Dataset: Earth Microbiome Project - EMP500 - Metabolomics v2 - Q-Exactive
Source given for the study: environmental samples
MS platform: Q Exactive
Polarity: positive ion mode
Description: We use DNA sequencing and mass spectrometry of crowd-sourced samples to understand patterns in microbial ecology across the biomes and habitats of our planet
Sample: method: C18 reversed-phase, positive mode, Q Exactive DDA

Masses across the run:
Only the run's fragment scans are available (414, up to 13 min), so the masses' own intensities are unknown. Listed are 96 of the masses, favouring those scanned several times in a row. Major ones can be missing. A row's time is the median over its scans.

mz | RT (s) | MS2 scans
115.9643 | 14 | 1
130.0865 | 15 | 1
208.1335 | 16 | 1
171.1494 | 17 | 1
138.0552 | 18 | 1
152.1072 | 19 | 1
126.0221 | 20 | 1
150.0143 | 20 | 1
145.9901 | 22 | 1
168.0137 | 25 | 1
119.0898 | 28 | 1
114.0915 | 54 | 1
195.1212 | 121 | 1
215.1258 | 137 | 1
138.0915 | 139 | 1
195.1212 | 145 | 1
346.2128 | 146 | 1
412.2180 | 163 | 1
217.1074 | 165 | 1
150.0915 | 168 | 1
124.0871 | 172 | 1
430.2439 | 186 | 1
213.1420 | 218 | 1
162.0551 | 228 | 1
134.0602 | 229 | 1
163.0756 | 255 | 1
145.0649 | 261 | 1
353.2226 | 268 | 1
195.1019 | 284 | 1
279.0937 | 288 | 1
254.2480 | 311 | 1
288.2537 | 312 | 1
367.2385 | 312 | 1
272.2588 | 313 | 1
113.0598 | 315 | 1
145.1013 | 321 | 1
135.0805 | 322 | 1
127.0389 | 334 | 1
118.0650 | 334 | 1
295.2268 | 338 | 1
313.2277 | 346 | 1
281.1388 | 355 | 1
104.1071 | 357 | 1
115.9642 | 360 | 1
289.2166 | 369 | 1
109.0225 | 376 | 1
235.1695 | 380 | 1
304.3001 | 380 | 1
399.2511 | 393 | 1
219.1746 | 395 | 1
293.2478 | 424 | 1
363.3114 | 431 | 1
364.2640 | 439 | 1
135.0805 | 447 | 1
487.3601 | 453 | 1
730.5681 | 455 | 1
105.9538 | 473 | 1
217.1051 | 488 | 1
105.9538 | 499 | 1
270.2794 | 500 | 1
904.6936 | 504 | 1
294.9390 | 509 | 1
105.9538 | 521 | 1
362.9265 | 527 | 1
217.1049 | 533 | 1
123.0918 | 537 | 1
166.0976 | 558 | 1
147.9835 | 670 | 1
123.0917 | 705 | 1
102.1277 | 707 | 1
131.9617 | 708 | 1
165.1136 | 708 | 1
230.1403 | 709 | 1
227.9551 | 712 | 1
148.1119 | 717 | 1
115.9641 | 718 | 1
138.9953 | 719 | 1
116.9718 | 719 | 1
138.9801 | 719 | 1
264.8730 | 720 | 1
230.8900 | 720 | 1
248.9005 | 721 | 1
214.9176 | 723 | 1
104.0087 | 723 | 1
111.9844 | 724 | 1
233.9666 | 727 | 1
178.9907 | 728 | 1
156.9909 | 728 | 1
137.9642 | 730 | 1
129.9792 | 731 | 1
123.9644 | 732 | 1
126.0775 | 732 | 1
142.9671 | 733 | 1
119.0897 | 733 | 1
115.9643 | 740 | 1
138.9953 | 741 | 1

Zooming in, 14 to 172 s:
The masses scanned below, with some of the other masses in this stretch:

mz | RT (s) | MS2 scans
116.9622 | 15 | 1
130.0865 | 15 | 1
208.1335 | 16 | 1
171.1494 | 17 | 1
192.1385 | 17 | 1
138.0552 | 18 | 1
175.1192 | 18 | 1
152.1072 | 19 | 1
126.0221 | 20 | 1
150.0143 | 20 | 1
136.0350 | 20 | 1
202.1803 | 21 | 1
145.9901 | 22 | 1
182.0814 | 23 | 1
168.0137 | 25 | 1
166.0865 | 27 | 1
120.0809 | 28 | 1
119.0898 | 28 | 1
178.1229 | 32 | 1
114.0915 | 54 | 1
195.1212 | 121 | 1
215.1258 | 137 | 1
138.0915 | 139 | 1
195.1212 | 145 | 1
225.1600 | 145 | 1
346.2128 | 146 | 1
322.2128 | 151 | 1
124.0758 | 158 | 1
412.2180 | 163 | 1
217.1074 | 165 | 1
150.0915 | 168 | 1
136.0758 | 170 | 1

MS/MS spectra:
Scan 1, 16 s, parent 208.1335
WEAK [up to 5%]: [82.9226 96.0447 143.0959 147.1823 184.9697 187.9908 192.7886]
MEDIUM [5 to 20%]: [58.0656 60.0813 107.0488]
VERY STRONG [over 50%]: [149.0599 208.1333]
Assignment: The ion is C12H18NO2+.
Peaks:
  m/z 208.1333 C12H18NO2+ (precursor)
  m/z 149.0599 C9H9O2+ (C3H9N lost)
  m/z 107.0488 C7H7O+
  m/z 60.0813 C3H10N+
  m/z 58.0656 C3H8N+

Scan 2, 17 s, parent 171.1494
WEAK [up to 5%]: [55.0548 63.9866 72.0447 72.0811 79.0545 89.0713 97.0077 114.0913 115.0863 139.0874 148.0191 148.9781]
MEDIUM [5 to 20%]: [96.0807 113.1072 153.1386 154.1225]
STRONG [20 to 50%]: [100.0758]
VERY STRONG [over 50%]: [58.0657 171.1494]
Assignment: The ion is C9H19N2O+.
Peaks:
  m/z 171.1494 C9H19N2O+ (precursor)
  m/z 154.1225 C9H16NO+ (NH3 lost)
  m/z 153.1386 C9H17N2+ (H2O lost)
  m/z 115.0863 C5H11N2O+ (C4H8 lost)
  m/z 113.1072 C6H13N2+ (C3H6O lost)
  m/z 100.0758 C5H10NO+ (C4H9N lost)
  m/z 96.0807 C6H10N+ (C3H9NO lost)
  m/z 89.0713 C3H9N2O+ (C6H10 lost)
  m/z 72.0811 C4H10N+ (C5H9NO lost)
  m/z 72.0447 C3H6NO+ (C6H13N lost)
  m/z 58.0657 C3H8N+

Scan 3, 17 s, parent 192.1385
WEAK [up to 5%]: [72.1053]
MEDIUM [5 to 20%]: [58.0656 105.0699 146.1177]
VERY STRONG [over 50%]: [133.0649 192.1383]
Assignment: The ion is C12H18NO+.
Peaks:
  m/z 192.1383 C12H18NO+ (precursor)
  m/z 133.0649 C9H9O+ (C3H9N lost)
  m/z 105.0699 C8H9+ (C4H9NO lost)
  m/z 58.0656 C3H8N+

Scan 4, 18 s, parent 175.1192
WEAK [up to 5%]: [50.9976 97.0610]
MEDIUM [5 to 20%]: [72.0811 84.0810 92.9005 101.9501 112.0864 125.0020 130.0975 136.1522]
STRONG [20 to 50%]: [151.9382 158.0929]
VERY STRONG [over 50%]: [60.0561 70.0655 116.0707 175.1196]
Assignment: [M+H]+, C6H14N4O2, NC(N)=NCCCC(N)C(=O)O, Arginine [level 2].
Peaks:
  m/z 175.1196 C6H15N4O2+ (precursor)
  m/z 158.0929 C6H12N3O2+ (NH3 lost)
  m/z 130.0975 C5H12N3O+ (CH3NO lost)
  m/z 116.0707 C5H10NO2+ (piece *CCCC(N)C(=O)O)
  m/z 112.0864 C5H10N3+ (CH5NO2 lost)
  m/z 72.0811 C4H10N+
  m/z 70.0655 C4H8N+

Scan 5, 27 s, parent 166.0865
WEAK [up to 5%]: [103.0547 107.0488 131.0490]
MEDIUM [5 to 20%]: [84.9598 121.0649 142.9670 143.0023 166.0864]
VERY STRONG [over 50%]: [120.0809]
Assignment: The ion is C9H12NO2+.
Peaks:
  m/z 166.0864 C9H12NO2+ (precursor)
  m/z 121.0649 C8H9O+ (CH3NO lost)
  m/z 120.0809 C8H10N+ (CH2O2 lost)
  m/z 103.0547 C8H7+ (CH5NO2 lost)

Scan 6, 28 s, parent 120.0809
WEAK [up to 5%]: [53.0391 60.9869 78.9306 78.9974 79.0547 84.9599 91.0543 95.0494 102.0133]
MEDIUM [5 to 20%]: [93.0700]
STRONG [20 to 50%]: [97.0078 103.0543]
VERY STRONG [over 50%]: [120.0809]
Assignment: The ion is C8H10N+. Possibly formed in the source.
Peaks:
  m/z 120.0809 C8H10N+ (precursor)
  m/z 103.0543 C8H7+ (NH3 lost)
  m/z 93.0700 C7H9+ (HCN lost)
  m/z 91.0543 C7H7+ (CH3N lost)

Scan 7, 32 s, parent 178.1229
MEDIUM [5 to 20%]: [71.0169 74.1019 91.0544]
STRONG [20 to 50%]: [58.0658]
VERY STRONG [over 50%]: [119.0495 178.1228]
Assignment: The ion is C11H16NO+.
Structure candidates for C11H16NO [M]+, most likely first:
  (3-formylphenyl)methyl-trimethylazanium, C[N+](C)(C)Cc1cccc(C=O)c1, p=0.34
  (2-formylphenyl)methyl-trimethylazanium, C[N+](C)(C)Cc1ccccc1C=O, p=0.27
  trimethyl(phenacyl)azanium, C[N+](C)(C)CC(=O)c1ccccc1, p=0.16
  (4-formylphenyl)methyl-trimethylazanium, C[N+](C)(C)Cc1ccc(C=O)cc1, p=0.04
  something else, p=0.19
Peaks:
  m/z 178.1228 C11H16NO+ (precursor)
  m/z 119.0495 C8H7O+ (C3H9N lost)
  m/z 91.0544 C7H7+ (C4H9NO lost)
  m/z 58.0658 C3H8N+

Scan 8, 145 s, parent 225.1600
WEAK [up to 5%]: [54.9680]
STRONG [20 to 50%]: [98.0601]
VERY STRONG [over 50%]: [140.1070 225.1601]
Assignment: The ion is C12H21N2O2+.
Structure candidates for C12H20N2O2 [M+H]+, most likely first:
  1-[4-(2-oxopyrrolidin-1-yl)butyl]pyrrolidin-2-one, O=C1CCCN1CCCCN1CCCC1=O, p=0.22
  1-[3-(2-oxopyrrolidin-1-yl)butyl]pyrrolidin-2-one, CC(CCN1CCCC1=O)N1CCCC1=O, p=0.14
  1-[2-methyl-3-(2-oxopyrrolidin-1-yl)propyl]pyrrolidin-2-one, CC(CN1CCCC1=O)CN1CCCC1=O, p=0.08
  something else, p=0.56
Peaks:
  m/z 225.1601 C12H21N2O2+ (precursor)
  m/z 140.1070 C8H14NO+ (C4H7NO lost)
  m/z 98.0601 C5H8NO+

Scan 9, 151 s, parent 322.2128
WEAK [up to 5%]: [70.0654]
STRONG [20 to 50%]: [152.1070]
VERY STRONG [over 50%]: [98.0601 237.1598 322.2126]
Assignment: Likely formula C17H27N3O3 ([M+H]+, ion C17H28N3O3+).
Peaks:
  m/z 322.2126 C17H28N3O3+ (precursor)
  m/z 237.1598 C13H21N2O2+ (C4H7NO lost)
  m/z 152.1070 C9H14NO+
  m/z 98.0601 C5H8NO+

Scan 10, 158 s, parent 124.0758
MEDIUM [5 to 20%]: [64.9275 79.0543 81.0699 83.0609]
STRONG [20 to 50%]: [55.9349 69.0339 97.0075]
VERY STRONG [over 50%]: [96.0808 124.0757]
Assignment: The ion is C7H10NO+.
Peaks:
  m/z 124.0757 C7H10NO+ (precursor)
  m/z 96.0808 C6H10N+ (CO lost)
  m/z 81.0699 C6H9+ (HNCO lost)
  m/z 79.0543 C6H7+ (CH3NO lost)
  m/z 69.0339 C4H5O+ (C3H5N lost)

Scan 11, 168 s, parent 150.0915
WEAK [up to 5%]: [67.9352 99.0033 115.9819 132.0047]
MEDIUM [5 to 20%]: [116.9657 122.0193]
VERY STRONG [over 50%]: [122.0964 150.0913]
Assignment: The ion is C9H12NO+.
Peaks:
  m/z 150.0913 C9H12NO+ (precursor)
  m/z 122.0964 C8H12N+ (CO lost)

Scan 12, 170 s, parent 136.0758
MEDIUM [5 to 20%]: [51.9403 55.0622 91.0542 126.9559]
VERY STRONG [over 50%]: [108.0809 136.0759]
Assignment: The ion is C8H10NO+.
Peaks:
  m/z 136.0759 C8H10NO+ (precursor)
  m/z 108.0809 C7H10N+ (CO lost)
  m/z 91.0542 C7H7+ (CH3NO lost)

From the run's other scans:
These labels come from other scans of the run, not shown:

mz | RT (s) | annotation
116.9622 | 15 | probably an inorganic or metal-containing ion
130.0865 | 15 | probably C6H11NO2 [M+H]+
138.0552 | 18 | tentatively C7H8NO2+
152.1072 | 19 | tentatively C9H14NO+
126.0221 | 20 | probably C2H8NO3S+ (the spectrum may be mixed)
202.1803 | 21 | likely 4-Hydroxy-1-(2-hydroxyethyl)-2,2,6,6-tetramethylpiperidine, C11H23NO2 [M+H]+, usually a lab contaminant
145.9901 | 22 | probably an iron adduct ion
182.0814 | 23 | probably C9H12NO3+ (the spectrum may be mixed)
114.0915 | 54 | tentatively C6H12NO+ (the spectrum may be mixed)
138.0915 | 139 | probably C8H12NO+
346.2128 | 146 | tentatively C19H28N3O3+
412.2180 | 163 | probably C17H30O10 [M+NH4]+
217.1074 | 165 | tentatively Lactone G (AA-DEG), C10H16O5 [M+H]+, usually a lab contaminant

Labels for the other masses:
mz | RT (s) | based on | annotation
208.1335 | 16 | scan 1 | C12H18NO2+
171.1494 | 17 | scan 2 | C9H19N2O+
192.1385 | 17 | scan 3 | C12H18NO+
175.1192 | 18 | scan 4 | putatively Arginine, C6H14N4O2 [M+H]+
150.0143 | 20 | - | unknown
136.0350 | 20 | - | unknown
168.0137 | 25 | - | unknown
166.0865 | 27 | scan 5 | C9H12NO2+
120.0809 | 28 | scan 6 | C8H10N+
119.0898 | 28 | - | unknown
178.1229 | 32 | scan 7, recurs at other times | C11H16NO+ (perhaps background, or a peak's tail)
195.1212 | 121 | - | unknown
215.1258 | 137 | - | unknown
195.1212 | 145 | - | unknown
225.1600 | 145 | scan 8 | C12H21N2O2+
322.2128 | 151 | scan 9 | probably C17H27N3O3 [M+H]+
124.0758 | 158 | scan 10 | C7H10NO+
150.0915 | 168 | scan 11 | C9H12NO+
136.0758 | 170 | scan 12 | C8H10NO+